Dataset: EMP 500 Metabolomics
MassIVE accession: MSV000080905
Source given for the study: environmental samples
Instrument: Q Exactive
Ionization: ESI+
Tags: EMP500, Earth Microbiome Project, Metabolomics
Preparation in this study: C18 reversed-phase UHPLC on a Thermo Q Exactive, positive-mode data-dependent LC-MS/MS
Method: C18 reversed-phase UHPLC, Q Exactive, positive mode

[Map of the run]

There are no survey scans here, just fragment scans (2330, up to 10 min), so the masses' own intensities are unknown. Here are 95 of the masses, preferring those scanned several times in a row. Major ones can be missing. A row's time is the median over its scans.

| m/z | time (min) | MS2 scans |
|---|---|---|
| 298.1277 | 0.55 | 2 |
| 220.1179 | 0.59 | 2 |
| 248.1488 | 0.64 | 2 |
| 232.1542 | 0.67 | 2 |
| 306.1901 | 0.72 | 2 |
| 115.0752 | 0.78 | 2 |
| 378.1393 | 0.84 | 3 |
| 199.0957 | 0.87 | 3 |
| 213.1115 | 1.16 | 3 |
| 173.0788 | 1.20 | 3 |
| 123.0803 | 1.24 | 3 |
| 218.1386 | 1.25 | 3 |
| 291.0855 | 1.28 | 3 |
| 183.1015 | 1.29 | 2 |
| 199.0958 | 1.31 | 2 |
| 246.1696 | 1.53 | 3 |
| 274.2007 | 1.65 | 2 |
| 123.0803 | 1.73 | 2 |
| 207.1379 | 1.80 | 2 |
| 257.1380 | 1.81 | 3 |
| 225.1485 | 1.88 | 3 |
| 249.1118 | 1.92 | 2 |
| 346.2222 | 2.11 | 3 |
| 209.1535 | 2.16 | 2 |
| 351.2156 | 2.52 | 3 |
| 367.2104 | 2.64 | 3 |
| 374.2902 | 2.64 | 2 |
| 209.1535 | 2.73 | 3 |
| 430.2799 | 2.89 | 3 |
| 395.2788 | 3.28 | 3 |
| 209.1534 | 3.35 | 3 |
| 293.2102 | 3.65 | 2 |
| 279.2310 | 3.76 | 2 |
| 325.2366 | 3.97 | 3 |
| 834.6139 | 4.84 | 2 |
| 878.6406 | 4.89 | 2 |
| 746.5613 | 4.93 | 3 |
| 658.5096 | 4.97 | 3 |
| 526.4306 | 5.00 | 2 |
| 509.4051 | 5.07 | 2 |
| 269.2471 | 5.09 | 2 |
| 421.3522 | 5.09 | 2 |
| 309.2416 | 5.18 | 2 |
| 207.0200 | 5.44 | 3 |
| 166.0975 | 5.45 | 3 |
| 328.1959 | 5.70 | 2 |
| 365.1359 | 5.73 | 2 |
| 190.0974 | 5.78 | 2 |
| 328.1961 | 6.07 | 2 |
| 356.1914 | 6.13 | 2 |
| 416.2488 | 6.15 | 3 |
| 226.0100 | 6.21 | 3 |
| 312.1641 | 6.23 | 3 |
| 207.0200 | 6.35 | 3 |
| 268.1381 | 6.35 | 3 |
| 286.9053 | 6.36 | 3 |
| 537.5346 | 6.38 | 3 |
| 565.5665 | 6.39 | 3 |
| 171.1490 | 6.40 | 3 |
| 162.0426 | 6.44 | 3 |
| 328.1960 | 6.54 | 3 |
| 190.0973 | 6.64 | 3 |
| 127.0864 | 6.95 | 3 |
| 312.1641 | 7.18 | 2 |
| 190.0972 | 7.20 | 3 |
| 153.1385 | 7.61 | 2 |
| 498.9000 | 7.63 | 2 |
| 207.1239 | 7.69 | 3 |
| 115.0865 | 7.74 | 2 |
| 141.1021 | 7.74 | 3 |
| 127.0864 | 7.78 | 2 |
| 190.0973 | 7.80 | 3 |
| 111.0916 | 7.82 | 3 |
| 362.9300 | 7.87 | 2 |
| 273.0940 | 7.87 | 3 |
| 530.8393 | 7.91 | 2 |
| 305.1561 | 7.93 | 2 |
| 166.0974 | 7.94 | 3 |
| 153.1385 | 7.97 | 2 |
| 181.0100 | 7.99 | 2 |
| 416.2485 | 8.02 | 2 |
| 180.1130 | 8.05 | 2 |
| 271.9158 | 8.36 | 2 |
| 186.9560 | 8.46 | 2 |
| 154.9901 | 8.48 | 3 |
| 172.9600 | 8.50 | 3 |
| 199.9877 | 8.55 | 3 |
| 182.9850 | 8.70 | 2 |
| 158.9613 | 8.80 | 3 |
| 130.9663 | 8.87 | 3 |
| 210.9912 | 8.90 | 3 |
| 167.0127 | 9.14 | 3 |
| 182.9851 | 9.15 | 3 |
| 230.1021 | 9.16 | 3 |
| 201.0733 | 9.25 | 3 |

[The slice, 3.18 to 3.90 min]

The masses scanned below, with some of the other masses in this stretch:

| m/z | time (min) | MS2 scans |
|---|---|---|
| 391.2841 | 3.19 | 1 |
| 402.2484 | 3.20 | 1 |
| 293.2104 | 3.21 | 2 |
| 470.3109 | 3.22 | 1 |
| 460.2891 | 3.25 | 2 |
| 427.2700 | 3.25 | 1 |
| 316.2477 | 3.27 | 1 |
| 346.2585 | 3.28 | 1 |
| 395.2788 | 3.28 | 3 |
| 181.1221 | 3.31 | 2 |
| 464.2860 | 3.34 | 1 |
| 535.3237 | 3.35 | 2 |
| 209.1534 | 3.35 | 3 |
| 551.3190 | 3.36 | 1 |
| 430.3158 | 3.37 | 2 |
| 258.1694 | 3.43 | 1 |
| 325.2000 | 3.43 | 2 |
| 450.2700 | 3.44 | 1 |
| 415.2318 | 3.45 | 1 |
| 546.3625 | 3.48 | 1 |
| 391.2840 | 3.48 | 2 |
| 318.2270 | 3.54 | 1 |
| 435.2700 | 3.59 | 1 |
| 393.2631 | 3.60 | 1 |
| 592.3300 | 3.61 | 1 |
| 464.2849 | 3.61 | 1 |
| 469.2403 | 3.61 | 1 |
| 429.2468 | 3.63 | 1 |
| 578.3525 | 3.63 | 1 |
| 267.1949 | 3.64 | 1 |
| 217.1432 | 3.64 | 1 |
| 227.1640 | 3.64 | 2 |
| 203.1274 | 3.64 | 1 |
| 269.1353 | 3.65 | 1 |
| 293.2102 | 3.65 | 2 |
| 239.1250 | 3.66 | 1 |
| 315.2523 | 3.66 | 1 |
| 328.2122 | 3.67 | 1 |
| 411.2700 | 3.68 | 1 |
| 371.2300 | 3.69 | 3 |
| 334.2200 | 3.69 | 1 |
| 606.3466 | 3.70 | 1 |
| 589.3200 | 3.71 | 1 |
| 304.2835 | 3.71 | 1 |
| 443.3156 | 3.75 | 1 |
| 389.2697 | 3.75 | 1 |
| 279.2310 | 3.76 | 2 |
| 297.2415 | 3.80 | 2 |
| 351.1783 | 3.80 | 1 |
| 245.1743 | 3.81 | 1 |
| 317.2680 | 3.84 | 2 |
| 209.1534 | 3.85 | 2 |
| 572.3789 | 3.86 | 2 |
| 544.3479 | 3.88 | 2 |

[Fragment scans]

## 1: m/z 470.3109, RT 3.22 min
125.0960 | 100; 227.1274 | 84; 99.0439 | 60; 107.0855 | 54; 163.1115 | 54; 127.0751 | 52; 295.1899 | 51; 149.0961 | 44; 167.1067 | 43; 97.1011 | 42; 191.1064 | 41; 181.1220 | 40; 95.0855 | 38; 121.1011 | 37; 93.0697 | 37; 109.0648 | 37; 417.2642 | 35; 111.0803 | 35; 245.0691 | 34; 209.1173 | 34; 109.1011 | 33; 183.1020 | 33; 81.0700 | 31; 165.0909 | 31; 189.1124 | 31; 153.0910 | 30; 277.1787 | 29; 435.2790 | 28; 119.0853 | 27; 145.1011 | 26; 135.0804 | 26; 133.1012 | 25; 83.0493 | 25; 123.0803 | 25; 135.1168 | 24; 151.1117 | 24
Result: Ion C25H44NO7+, likely [M+NH4]+ of C25H40O7; structure open. (p = 0.83).
Annotated peaks:
417.2642 C25H37O5+ loss of 2 H2O + NH3
295.1899 C17H27O4+
277.1787 C17H25O3+
227.1274 C12H19O4+
209.1173 C12H17O3+
191.1064 C12H15O2+
189.1124 C9H17O4+
183.1020 C10H15O3+
181.1220 C11H17O2+
167.1067 C10H15O2+
165.0909 C10H13O2+
163.1115 C11H15O+
153.0910 C9H13O2+
151.1117 C10H15O+
149.0961 C10H13O+
145.1011 C11H13+
135.1168 C10H15+
135.0804 C9H11O+
133.1012 C10H13+
127.0751 C7H11O2+
125.0960 C8H13O+
123.0803 C8H11O+
121.1011 C9H13+
119.0853 C9H11+
111.0803 C7H11O+
109.1011 C8H13+
109.0648 C7H9O+
107.0855 C8H11+
99.0439 C5H7O2+
97.1011 C7H13+
95.0855 C7H11+
93.0697 C7H9+
83.0493 C5H7O+
81.0700 C6H9+

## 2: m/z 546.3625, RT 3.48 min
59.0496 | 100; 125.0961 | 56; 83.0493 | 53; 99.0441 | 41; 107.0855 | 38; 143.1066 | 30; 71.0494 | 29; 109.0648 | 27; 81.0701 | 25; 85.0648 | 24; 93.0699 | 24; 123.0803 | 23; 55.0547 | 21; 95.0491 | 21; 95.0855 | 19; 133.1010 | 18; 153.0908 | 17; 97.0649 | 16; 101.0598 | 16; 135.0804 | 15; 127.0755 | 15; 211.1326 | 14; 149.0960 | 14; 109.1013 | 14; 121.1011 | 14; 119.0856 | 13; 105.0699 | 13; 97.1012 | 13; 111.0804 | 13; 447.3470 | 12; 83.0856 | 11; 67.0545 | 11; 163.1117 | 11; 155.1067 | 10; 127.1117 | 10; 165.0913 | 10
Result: Ion C28H52NO9+, likely [M+NH4]+ of C28H48O9; structure open. (p = 0.72). Class: Fatty Acyls.
Annotated peaks:
211.1326 C12H19O3+
165.0913 C10H13O2+
163.1117 C11H15O+
155.1067 C9H15O2+
153.0908 C9H13O2+
149.0960 C10H13O+
143.1066 C8H15O2+
135.0804 C9H11O+
133.1010 C10H13+
127.1117 C8H15O+
127.0755 C7H11O2+
125.0961 C8H13O+
123.0803 C8H11O+
121.1011 C9H13+
119.0856 C9H11+
111.0804 C7H11O+
109.1013 C8H13+
109.0648 C7H9O+
107.0855 C8H11+
105.0699 C8H9+
101.0598 C5H9O2+
99.0441 C5H7O2+
97.1012 C7H13+
97.0649 C6H9O+
95.0855 C7H11+
95.0491 C6H7O+
93.0699 C7H9+
85.0648 C5H9O+
83.0856 C6H11+
83.0493 C5H7O+
81.0701 C6H9+
71.0494 C4H7O+
67.0545 C5H7+
59.0496 C3H7O+
55.0547 C4H7+
Possible structures for C28H48O9 [M+NH4]+ (probability):
0.38 CC(=CC(=O)OCCCCCCCCCCC(=O)O)CC1OCC(CC2OC2C(C)C(C)O)C(O)C1O
0.62 something else

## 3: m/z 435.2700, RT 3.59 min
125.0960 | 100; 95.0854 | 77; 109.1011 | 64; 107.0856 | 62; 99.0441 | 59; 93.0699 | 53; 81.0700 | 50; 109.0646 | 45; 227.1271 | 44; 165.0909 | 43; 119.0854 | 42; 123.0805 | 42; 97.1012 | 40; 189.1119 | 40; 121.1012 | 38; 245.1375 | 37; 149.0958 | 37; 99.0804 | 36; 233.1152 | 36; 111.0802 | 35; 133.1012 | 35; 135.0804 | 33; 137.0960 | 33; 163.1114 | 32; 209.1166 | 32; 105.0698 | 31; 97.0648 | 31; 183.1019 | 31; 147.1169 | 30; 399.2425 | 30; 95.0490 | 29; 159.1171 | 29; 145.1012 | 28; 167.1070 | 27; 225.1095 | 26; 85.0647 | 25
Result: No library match. No formula scored well. Small ions: 159.1171 C12H15+, 147.1169 C11H15+, 145.1012 C11H13+, 137.0960 C9H13O+, 135.0804 C9H11O+, 133.1012 C10H13+, 125.0960 C8H13O+, 123.0805 C8H11O+, 121.1012 C9H13+, 119.0854 C9H11+, 109.1011 C8H13+, 107.0856 C8H11+, 105.0698 C8H9+, 99.0804 C6H11O+, 99.0441 C5H7O2+, 97.1012 C7H13+, 97.0648 C6H9O+, 95.0854 C7H11+, 95.0490 C6H7O+, 93.0699 C7H9+, 85.0647 C5H9O+, 81.0700 C6H9+.

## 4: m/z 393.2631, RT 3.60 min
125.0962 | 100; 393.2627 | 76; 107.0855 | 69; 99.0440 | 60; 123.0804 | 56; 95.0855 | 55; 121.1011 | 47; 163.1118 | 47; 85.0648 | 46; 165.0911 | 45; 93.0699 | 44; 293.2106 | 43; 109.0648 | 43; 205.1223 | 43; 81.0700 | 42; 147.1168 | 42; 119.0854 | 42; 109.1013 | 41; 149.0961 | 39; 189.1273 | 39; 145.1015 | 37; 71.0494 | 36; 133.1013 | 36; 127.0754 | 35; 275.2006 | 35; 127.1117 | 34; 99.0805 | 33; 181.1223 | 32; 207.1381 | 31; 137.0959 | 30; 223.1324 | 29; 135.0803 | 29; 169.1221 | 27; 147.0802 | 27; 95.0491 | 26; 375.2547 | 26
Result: The ion is C23H37O5+. A better scan would help confirm this. (p = 0.96).
Annotated peaks:
393.2627 precursor
375.2547 C23H35O4+ loss of H2O
293.2106 C18H29O3+
275.2006 C18H27O2+
223.1324 C13H19O3+
207.1381 C13H19O2+
205.1223 C13H17O2+
189.1273 C13H17O+
181.1223 C11H17O2+
169.1221 C10H17O2+
165.0911 C10H13O2+
163.1118 C11H15O+
149.0961 C10H13O+
147.1168 C11H15+
147.0802 C10H11O+
145.1015 C11H13+
137.0959 C9H13O+
135.0803 C9H11O+
133.1013 C10H13+
127.1117 C8H15O+
127.0754 C7H11O2+
125.0962 C8H13O+
123.0804 C8H11O+
121.1011 C9H13+
119.0854 C9H11+
109.1013 C8H13+
109.0648 C7H9O+
107.0855 C8H11+
99.0805 C6H11O+
99.0440 C5H7O2+
95.0855 C7H11+
95.0491 C6H7O+
93.0699 C7H9+
85.0648 C5H9O+
81.0700 C6H9+
71.0494 C4H7O+

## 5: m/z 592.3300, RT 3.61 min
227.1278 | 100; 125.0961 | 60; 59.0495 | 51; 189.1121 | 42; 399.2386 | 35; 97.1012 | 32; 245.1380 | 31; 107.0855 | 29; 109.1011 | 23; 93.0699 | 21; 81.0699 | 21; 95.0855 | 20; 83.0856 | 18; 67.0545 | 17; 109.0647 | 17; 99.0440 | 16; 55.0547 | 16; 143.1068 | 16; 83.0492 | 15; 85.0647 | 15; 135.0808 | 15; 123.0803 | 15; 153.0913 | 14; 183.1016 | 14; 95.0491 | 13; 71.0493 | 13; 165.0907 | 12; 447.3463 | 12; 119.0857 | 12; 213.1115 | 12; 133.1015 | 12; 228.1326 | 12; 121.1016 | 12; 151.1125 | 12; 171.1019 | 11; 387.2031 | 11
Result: Best ion formula, uncertain: C28H50NO12+.
Annotated peaks:
399.2386 C21H35O7+
387.2031 C19H31O8+
245.1380 C12H21O5+
227.1278 C12H19O4+
213.1115 C11H17O4+
189.1121 C9H17O4+
183.1016 C10H15O3+
171.1019 C9H15O3+
165.0907 C10H13O2+
153.0913 C9H13O2+
151.1125 C10H15O+
143.1068 C8H15O2+
135.0808 C9H11O+
133.1015 C10H13+
125.0961 C8H13O+
123.0803 C8H11O+
121.1016 C9H13+
119.0857 C9H11+
109.1011 C8H13+
109.0647 C7H9O+
107.0855 C8H11+
99.0440 C5H7O2+
97.1012 C7H13+
95.0855 C7H11+
95.0491 C6H7O+
93.0699 C7H9+
85.0647 C5H9O+
83.0856 C6H11+
83.0492 C5H7O+
81.0699 C6H9+
71.0493 C4H7O+
67.0545 C5H7+
59.0495 C3H7O+
55.0547 C4H7+

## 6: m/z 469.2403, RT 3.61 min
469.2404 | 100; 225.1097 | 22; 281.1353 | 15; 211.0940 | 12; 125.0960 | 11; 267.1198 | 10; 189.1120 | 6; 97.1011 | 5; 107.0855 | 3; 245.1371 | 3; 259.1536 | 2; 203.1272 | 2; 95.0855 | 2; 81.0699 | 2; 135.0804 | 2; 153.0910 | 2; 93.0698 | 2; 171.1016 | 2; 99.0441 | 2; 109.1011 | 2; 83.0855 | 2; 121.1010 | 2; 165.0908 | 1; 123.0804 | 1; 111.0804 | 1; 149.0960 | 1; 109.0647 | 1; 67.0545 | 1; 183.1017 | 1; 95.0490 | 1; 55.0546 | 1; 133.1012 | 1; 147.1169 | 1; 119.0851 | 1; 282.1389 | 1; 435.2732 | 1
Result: Best ion formula, uncertain: C22H38NaO9+.
Annotated peaks:
469.2404 precursor
281.1353 C13H22NaO5+
267.1198 C12H20NaO5+
259.1536 C13H23O5+
225.1097 C10H18NaO4+
211.0940 C9H16NaO4+
203.1272 C10H19O4+
189.1120 C9H17O4+
183.1017 C10H15O3+
171.1016 C9H15O3+
165.0908 C10H13O2+
153.0910 C9H13O2+
149.0960 C10H13O+
147.1169 C11H15+
135.0804 C9H11O+
133.1012 C10H13+
125.0960 C8H13O+
123.0804 C8H11O+
121.1010 C9H13+
119.0851 C9H11+
111.0804 C7H11O+
109.1011 C8H13+
109.0647 C7H9O+
107.0855 C8H11+
99.0441 C5H7O2+
97.1011 C7H13+
95.0855 C7H11+
95.0490 C6H7O+
93.0698 C7H9+
83.0855 C6H11+
81.0699 C6H9+
67.0545 C5H7+
55.0546 C4H7+

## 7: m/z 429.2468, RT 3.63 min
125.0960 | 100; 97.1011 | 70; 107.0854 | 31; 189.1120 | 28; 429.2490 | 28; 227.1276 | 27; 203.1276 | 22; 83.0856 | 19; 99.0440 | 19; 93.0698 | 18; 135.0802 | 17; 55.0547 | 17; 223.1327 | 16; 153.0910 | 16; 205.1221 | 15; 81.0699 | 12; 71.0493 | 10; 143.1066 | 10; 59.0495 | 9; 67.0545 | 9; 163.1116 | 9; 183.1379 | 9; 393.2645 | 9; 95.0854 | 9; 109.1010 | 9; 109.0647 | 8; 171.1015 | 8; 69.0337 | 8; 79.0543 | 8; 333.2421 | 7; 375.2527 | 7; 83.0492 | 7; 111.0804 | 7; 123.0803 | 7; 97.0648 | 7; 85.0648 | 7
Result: Ion C22H37O8+, likely [M+H]+ of C22H36O8; structure open. (p = 0.79).
Annotated peaks:
429.2490 precursor
333.2421 C21H33O3+ loss of CH4O5
227.1276 C12H19O4+
223.1327 C13H19O3+
205.1221 C13H17O2+
203.1276 C10H19O4+
189.1120 C9H17O4+
183.1379 C11H19O2+
171.1015 C9H15O3+
163.1116 C11H15O+
153.0910 C9H13O2+
143.1066 C8H15O2+
135.0802 C9H11O+
125.0960 C8H13O+
123.0803 C8H11O+
111.0804 C7H11O+
109.1010 C8H13+
109.0647 C7H9O+
107.0854 C8H11+
99.0440 C5H7O2+
97.1011 C7H13+
97.0648 C6H9O+
95.0854 C7H11+
93.0698 C7H9+
85.0648 C5H9O+
83.0856 C6H11+
83.0492 C5H7O+
81.0699 C6H9+
79.0543 C6H7+
71.0493 C4H7O+
69.0337 C4H5O+
67.0545 C5H7+
59.0495 C3H7O+
55.0547 C4H7+

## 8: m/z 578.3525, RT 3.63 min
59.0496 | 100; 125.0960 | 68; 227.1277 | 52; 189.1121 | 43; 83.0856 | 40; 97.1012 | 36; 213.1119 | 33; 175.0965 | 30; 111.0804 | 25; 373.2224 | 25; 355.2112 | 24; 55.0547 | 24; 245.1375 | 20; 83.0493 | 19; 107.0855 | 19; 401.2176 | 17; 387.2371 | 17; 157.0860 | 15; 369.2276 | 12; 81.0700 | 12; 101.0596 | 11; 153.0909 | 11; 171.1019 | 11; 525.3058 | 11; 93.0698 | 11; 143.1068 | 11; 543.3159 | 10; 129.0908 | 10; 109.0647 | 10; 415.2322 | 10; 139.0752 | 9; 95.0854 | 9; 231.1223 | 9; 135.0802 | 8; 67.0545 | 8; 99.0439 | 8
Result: Best ion formula, uncertain: C28H52NO11+.
Annotated peaks:
543.3159 C28H47O10+ loss of H2O + NH3
525.3058 C28H45O9+ loss of 2 H2O + NH3
415.2322 C21H35O8+
401.2176 C20H33O8+
387.2371 C20H35O7+
373.2224 C19H33O7+
369.2276 C20H33O6+
355.2112 C19H31O6+
245.1375 C12H21O5+
231.1223 C11H19O5+
227.1277 C12H19O4+
213.1119 C11H17O4+
189.1121 C9H17O4+
175.0965 C8H15O4+
171.1019 C9H15O3+
157.0860 C8H13O3+
153.0909 C9H13O2+
143.1068 C8H15O2+
139.0752 C8H11O2+
135.0802 C9H11O+
129.0908 C7H13O2+
125.0960 C8H13O+
111.0804 C7H11O+
109.0647 C7H9O+
107.0855 C8H11+
101.0596 C5H9O2+
99.0439 C5H7O2+
97.1012 C7H13+
95.0854 C7H11+
93.0698 C7H9+
83.0856 C6H11+
83.0493 C5H7O+
81.0700 C6H9+
67.0545 C5H7+
59.0496 C3H7O+
55.0547 C4H7+

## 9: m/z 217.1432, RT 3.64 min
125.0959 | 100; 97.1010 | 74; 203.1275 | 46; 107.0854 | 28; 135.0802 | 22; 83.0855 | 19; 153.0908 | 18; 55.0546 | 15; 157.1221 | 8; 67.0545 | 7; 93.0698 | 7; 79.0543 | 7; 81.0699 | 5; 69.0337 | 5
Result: Likely Dimethyl azelate, COC(=O)CCCCCCCC(=O)OC (C11H20O4, [M+H]+). (p = 0.71). Class: Fatty Acyls.
Annotated peaks:
203.1275 C10H19O4+ loss of CH2
157.1221 C9H17O2+ (*CCCCCCCC(=O)OC)
153.0908 C9H13O2+
135.0802 C9H11O+
125.0959 C8H13O+ loss of C3H8O3
107.0854 C8H11+
97.1010 C7H13+
93.0698 C7H9+
83.0855 C6H11+
81.0699 C6H9+
79.0543 C6H7+
69.0337 C4H5O+
67.0545 C5H7+
55.0546 C4H7+
Possible structures for C11H20O4 [M+H]+ (probability):
0.71 Dimethyl azelate, COC(=O)CCCCCCCC(=O)OC
0.04 10-Methoxy-10-oxodecanoic acid, COC(=O)CCCCCCCCC(=O)O
0.25 something else

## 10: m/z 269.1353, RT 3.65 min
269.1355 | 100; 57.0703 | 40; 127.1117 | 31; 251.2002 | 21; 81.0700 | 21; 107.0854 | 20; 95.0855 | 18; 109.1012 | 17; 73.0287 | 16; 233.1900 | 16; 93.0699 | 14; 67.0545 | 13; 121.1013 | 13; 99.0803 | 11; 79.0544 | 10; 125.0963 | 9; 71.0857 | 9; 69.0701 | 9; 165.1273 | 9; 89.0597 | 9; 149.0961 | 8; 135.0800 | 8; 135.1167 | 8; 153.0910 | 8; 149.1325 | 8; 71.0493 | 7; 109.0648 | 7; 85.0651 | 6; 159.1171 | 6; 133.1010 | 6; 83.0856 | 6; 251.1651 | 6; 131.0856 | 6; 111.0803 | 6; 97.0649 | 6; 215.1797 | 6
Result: Best ion formula, uncertain: C12H22NaO5+. (p = 0.59).
Annotated peaks:
269.1355 precursor
165.1273 C11H17O+
153.0910 C9H13O2+
149.1325 C11H17+
149.0961 C10H13O+
135.1167 C10H15+
135.0800 C9H11O+
133.1010 C10H13+
131.0856 C10H11+
127.1117 C8H15O+
125.0963 C8H13O+
121.1013 C9H13+
111.0803 C7H11O+
109.1012 C8H13+
109.0648 C7H9O+
107.0854 C8H11+
99.0803 C6H11O+
97.0649 C6H9O+
95.0855 C7H11+
93.0699 C7H9+
89.0597 C4H9O2+
85.0651 C5H9O+
83.0856 C6H11+
81.0700 C6H9+
79.0544 C6H7+
73.0287 C3H5O2+
71.0857 C5H11+
71.0493 C4H7O+
69.0701 C5H9+
67.0545 C5H7+
57.0703 C4H9+

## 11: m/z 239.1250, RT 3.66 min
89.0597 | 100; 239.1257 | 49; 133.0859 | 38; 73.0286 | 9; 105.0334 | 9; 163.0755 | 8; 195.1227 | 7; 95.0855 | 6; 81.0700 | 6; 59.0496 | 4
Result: Appears at about the same time as scan 9, and together they fit one molecule, C11H20O4, as [M+H]+ there and [M+Na]+ here. That would make the ion C11H20NaO4+.
Annotated peaks:
239.1257 precursor
133.0859 C6H13O3+
105.0334 C7H5O+
95.0855 C7H11+
89.0597 C4H9O2+
81.0700 C6H9+
73.0286 C3H5O2+
59.0496 C3H7O+
Possible structures for C11H20O4 [M+Na]+ (probability):
0.13 Undecanedioic acid, O=C(O)CCCCCCCCCC(=O)O
0.87 something else

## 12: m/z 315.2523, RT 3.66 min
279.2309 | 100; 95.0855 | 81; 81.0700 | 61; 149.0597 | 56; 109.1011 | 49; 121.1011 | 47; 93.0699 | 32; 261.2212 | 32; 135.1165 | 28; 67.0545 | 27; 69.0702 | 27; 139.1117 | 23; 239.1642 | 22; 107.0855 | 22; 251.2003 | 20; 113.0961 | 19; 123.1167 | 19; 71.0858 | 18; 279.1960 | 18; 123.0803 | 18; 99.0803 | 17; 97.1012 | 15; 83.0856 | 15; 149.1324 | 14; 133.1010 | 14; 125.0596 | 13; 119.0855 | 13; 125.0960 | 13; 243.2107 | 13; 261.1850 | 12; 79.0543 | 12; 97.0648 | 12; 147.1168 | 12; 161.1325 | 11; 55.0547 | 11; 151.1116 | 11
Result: Ion C18H35O4+, likely [M+H]+ of C18H34O4; structure open. (p = 0.88). Class: Fatty Acyls.
Annotated peaks:
279.2309 C18H31O2+ loss of 2 H2O
261.2212 C18H29O+ loss of 3 H2O
251.2003 C16H27O2+
243.2107 C18H27+
161.1325 C12H17+
151.1116 C10H15O+
149.1324 C11H17+
147.1168 C11H15+
139.1117 C9H15O+
135.1165 C10H15+
133.1010 C10H13+
125.0960 C8H13O+
125.0596 C7H9O2+
123.1167 C9H15+
123.0803 C8H11O+
121.1011 C9H13+
119.0855 C9H11+
113.0961 C7H13O+
109.1011 C8H13+
107.0855 C8H11+
99.0803 C6H11O+
97.1012 C7H13+
97.0648 C6H9O+
95.0855 C7H11+
93.0699 C7H9+
83.0856 C6H11+
81.0700 C6H9+
79.0543 C6H7+
71.0858 C5H11+
69.0702 C5H9+
67.0545 C5H7+
55.0547 C4H7+

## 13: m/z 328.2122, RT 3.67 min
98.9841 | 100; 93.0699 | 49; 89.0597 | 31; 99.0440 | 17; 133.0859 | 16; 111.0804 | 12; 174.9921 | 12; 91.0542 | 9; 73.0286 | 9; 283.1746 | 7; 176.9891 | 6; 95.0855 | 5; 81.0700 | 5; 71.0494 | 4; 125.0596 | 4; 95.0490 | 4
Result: Ion C17H30NO5+, likely [M+NH4]+ of C17H26O5; structure open. A better scan would help confirm this. (p = 0.70).
Annotated peaks:
125.0596 C7H9O2+
111.0804 C7H11O+
99.0440 C5H7O2+
95.0855 C7H11+
95.0490 C6H7O+
93.0699 C7H9+
91.0542 C7H7+
81.0700 C6H9+
73.0286 C3H5O2+
71.0494 C4H7O+

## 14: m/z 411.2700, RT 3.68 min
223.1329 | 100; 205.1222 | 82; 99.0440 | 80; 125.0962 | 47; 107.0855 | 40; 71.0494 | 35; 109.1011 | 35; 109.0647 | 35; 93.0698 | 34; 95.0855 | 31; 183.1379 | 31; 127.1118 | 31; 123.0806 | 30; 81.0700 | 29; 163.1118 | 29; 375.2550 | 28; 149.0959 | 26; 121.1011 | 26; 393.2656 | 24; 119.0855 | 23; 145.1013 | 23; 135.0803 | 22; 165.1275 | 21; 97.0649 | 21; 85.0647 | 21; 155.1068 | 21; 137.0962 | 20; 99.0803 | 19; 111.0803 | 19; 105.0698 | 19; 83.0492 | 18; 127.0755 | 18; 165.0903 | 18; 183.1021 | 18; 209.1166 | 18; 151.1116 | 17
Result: Best ion formula, uncertain: C21H40NaO6+. This ion alone may not settle the call. (p = 0.58).
Annotated peaks:
223.1329 C13H19O3+
209.1166 C12H17O3+
205.1222 C13H17O2+
183.1379 C11H19O2+
183.1021 C10H15O3+
165.1275 C11H17O+
165.0903 C10H13O2+
163.1118 C11H15O+
155.1068 C9H15O2+
151.1116 C10H15O+
149.0959 C10H13O+
145.1013 C11H13+
137.0962 C9H13O+
135.0803 C9H11O+
127.1118 C8H15O+
127.0755 C7H11O2+
125.0962 C8H13O+
123.0806 C8H11O+
121.1011 C9H13+
119.0855 C9H11+
111.0803 C7H11O+
109.1011 C8H13+
109.0647 C7H9O+
107.0855 C8H11+
105.0698 C8H9+
99.0803 C6H11O+
99.0440 C5H7O2+
97.0649 C6H9O+
95.0855 C7H11+
93.0698 C7H9+
85.0647 C5H9O+
83.0492 C5H7O+
81.0700 C6H9+
71.0494 C4H7O+

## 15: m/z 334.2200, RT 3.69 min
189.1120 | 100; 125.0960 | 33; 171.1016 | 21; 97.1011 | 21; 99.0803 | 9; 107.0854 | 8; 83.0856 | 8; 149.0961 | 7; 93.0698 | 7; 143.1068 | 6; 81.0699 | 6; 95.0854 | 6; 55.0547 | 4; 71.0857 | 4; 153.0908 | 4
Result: Ion C16H32NO6+, likely [M+NH4]+ of C16H28O6; structure open. (p = 0.90).
Annotated peaks:
189.1120 C9H17O4+
171.1016 C9H15O3+
153.0908 C9H13O2+
149.0961 C10H13O+
143.1068 C8H15O2+
125.0960 C8H13O+
107.0854 C8H11+
99.0803 C6H11O+
97.1011 C7H13+
95.0854 C7H11+
93.0698 C7H9+
83.0856 C6H11+
81.0699 C6H9+
71.0857 C5H11+
55.0547 C4H7+
Possible structures for C16H28O6 [M+NH4]+ (probability):
0.29 9-(hexanoyloxymethoxy)-9-oxononanoic acid, CCCCCC(=O)OCOC(=O)CCCCCCCC(=O)O
0.71 something else

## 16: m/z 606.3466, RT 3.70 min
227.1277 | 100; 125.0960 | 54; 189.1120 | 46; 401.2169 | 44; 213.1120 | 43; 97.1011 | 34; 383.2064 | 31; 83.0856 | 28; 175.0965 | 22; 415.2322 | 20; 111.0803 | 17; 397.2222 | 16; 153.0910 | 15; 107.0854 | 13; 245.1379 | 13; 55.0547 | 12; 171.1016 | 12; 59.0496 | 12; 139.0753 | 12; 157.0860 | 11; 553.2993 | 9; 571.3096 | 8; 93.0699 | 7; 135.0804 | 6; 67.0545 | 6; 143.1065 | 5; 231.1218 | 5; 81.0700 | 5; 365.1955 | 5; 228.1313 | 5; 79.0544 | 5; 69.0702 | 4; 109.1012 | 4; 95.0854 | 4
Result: Best ion formula, uncertain: C29H52NO12+.
Annotated peaks:
571.3096 C29H47O11+ loss of H2O + NH3
553.2993 C29H45O10+ loss of 2 H2O + NH3
415.2322 C21H35O8+
401.2169 C20H33O8+
397.2222 C21H33O7+
383.2064 C20H31O7+
245.1379 C12H21O5+
231.1218 C11H19O5+
227.1277 C12H19O4+
213.1120 C11H17O4+
189.1120 C9H17O4+
175.0965 C8H15O4+
171.1016 C9H15O3+
157.0860 C8H13O3+
153.0910 C9H13O2+
143.1065 C8H15O2+
139.0753 C8H11O2+
135.0804 C9H11O+
125.0960 C8H13O+
111.0803 C7H11O+
109.1012 C8H13+
107.0854 C8H11+
97.1011 C7H13+
95.0854 C7H11+
93.0699 C7H9+
83.0856 C6H11+
81.0700 C6H9+
79.0544 C6H7+
69.0702 C5H9+
67.0545 C5H7+
59.0496 C3H7O+
55.0547 C4H7+

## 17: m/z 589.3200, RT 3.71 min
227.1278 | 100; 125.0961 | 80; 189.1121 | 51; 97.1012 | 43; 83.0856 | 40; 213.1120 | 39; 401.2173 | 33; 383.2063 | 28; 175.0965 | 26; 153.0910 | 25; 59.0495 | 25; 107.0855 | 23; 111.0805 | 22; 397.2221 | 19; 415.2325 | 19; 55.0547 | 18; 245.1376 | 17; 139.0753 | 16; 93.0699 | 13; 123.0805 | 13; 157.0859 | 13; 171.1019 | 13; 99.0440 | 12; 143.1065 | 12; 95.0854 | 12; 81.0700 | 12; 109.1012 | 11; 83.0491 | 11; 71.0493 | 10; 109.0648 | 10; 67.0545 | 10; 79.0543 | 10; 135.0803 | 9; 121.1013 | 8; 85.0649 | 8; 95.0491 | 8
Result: Best ion formula, uncertain: C29H49O12+.
Annotated peaks:
415.2325 C21H35O8+
401.2173 C20H33O8+
397.2221 C21H33O7+
383.2063 C20H31O7+
245.1376 C12H21O5+
227.1278 C12H19O4+
213.1120 C11H17O4+
189.1121 C9H17O4+
175.0965 C8H15O4+
171.1019 C9H15O3+
157.0859 C8H13O3+
153.0910 C9H13O2+
143.1065 C8H15O2+
139.0753 C8H11O2+
135.0803 C9H11O+
125.0961 C8H13O+
123.0805 C8H11O+
121.1013 C9H13+
111.0805 C7H11O+
109.1012 C8H13+
109.0648 C7H9O+
107.0855 C8H11+
99.0440 C5H7O2+
97.1012 C7H13+
95.0854 C7H11+
95.0491 C6H7O+
93.0699 C7H9+
85.0649 C5H9O+
83.0856 C6H11+
83.0491 C5H7O+
81.0700 C6H9+
79.0543 C6H7+
71.0493 C4H7O+
67.0545 C5H7+
59.0495 C3H7O+
55.0547 C4H7+

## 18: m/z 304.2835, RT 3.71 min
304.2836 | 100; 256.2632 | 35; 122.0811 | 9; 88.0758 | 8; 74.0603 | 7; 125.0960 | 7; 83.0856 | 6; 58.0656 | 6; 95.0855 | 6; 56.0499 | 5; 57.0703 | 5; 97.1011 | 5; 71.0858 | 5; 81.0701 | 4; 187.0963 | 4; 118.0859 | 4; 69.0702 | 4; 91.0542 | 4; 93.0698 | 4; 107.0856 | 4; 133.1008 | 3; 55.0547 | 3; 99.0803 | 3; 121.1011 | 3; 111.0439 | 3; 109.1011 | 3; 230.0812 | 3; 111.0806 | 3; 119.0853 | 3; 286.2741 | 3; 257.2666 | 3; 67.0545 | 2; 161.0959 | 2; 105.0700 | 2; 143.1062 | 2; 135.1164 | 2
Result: Best ion formula, uncertain: C17H38NO3+. (p = 0.87).
Annotated peaks:
304.2836 precursor
286.2741 C17H36NO2+ loss of H2O
256.2632 C16H34NO+ loss of CH4O2
143.1062 C8H15O2+
135.1164 C10H15+
133.1008 C10H13+
125.0960 C8H13O+
122.0811 C4H12NO3+
121.1011 C9H13+
119.0853 C9H11+
118.0859 C5H12NO2+
111.0806 C7H11O+
109.1011 C8H13+
107.0856 C8H11+
105.0700 C8H9+
99.0803 C6H11O+
97.1011 C7H13+
95.0855 C7H11+
93.0698 C7H9+
91.0542 C7H7+
88.0758 C4H10NO+
83.0856 C6H11+
81.0701 C6H9+
74.0603 C3H8NO+
71.0858 C5H11+
69.0702 C5H9+
67.0545 C5H7+
58.0656 C3H8N+
57.0703 C4H9+
56.0499 C3H6N+
55.0547 C4H7+

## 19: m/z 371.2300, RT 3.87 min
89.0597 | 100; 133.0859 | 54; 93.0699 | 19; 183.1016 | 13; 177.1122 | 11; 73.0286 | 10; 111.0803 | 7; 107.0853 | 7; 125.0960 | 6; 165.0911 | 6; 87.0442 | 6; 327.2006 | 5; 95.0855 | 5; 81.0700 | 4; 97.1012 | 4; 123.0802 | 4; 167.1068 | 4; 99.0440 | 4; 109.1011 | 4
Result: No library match. No formula scored well. Small ions: 133.0859 C6H13O3+, 125.0960 C8H13O+, 107.0853 C8H11+, 93.0699 C7H9+, 89.0597 C4H9O2+, 87.0442 C4H7O2+, 73.0286 C3H5O2+. Possible markers: 133.0859 (polyethylene glycol unit), 89.0597 (polyethylene glycol unit).

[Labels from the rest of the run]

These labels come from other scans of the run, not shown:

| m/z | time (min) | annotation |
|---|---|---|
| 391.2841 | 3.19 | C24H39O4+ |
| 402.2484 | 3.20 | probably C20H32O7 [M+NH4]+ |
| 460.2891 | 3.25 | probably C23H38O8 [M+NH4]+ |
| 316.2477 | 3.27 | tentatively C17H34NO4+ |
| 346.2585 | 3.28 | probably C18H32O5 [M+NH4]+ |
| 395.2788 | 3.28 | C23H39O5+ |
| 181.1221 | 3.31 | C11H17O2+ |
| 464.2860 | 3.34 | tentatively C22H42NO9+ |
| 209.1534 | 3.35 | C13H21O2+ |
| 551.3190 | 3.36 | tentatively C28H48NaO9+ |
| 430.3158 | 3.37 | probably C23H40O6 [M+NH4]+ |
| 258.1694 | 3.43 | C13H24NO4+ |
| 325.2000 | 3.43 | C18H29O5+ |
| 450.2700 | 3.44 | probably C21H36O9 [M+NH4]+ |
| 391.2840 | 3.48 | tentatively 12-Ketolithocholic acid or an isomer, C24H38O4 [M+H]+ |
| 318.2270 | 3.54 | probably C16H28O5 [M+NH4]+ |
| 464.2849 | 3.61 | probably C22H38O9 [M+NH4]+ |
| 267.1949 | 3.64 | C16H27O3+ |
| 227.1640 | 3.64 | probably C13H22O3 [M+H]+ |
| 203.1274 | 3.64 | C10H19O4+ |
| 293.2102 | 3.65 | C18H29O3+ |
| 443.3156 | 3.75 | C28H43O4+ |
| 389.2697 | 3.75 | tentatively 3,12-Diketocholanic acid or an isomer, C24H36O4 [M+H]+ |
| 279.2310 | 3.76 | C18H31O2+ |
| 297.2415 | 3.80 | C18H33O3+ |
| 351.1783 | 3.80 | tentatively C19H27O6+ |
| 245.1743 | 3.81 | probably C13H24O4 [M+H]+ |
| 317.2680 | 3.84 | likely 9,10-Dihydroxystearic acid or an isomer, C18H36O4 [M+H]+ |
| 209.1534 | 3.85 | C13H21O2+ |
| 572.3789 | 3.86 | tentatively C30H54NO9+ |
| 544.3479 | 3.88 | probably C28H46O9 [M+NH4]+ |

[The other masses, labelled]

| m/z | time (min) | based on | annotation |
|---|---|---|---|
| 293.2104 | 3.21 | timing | probably [M+H-2H2O]+ of the molecule that gives 346.2585 (C18H32O5) |
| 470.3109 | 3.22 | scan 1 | probably C25H40O7 [M+NH4]+ |
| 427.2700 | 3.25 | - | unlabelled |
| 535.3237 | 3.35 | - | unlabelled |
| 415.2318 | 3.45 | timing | probably [M+H-H2O]+ of the molecule that gives 450.2700 (C21H36O9) |
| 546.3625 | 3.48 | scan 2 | probably C28H48O9 [M+NH4]+ |
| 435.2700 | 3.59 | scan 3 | unlabelled |
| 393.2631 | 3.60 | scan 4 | probably C23H37O5+ |
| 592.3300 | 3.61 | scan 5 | tentatively C28H50NO12+ |
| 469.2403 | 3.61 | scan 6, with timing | probably [M+Na]+ of the molecule that gives 464.2849 (C22H38O9) |
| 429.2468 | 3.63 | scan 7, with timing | probably [M+H-H2O]+ of the molecule that gives 464.2849 (C22H38O9) |
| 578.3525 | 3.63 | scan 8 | tentatively C28H52NO11+ |
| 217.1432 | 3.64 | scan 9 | likely Dimethyl azelate, C11H20O4 [M+H]+ |
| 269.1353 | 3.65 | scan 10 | tentatively C12H22NaO5+ |
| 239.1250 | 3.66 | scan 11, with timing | probably [M+Na]+ of the molecule that gives 217.1432 (likely Dimethyl azelate) |
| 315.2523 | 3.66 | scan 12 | probably C18H34O4 [M+H]+ |
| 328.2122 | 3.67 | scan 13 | probably C17H26O5 [M+NH4]+ |
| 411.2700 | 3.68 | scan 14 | tentatively C21H40NaO6+ |
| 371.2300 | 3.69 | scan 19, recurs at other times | unlabelled (perhaps background, or a peak's tail) |
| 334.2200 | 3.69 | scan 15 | probably C16H28O6 [M+NH4]+ |
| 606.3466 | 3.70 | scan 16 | tentatively C29H52NO12+ |
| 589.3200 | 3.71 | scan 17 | tentatively C29H49O12+ |
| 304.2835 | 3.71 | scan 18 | tentatively C17H38NO3+ |

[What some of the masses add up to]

- At 3.28 min, 2 masses probably come from one molecule, C18H32O5: 346.2585 [M+NH4]+ and 293.2104 [M+H-2H2O]+.
- At 3.44 min, 2 masses probably come from one molecule, C21H36O9: 450.2700 [M+NH4]+ and 415.2318 [M+H-H2O]+.
- At 3.61 min, 3 masses probably come from one molecule, C22H38O9: 464.2849 [M+NH4]+, 469.2403 [M+Na]+ and 429.2468 [M+H-H2O]+.
- At 3.64 min, 2 masses probably come from one molecule, likely Dimethyl azelate (C11H20O4): 217.1432 [M+H]+ and 239.1250 [M+Na]+.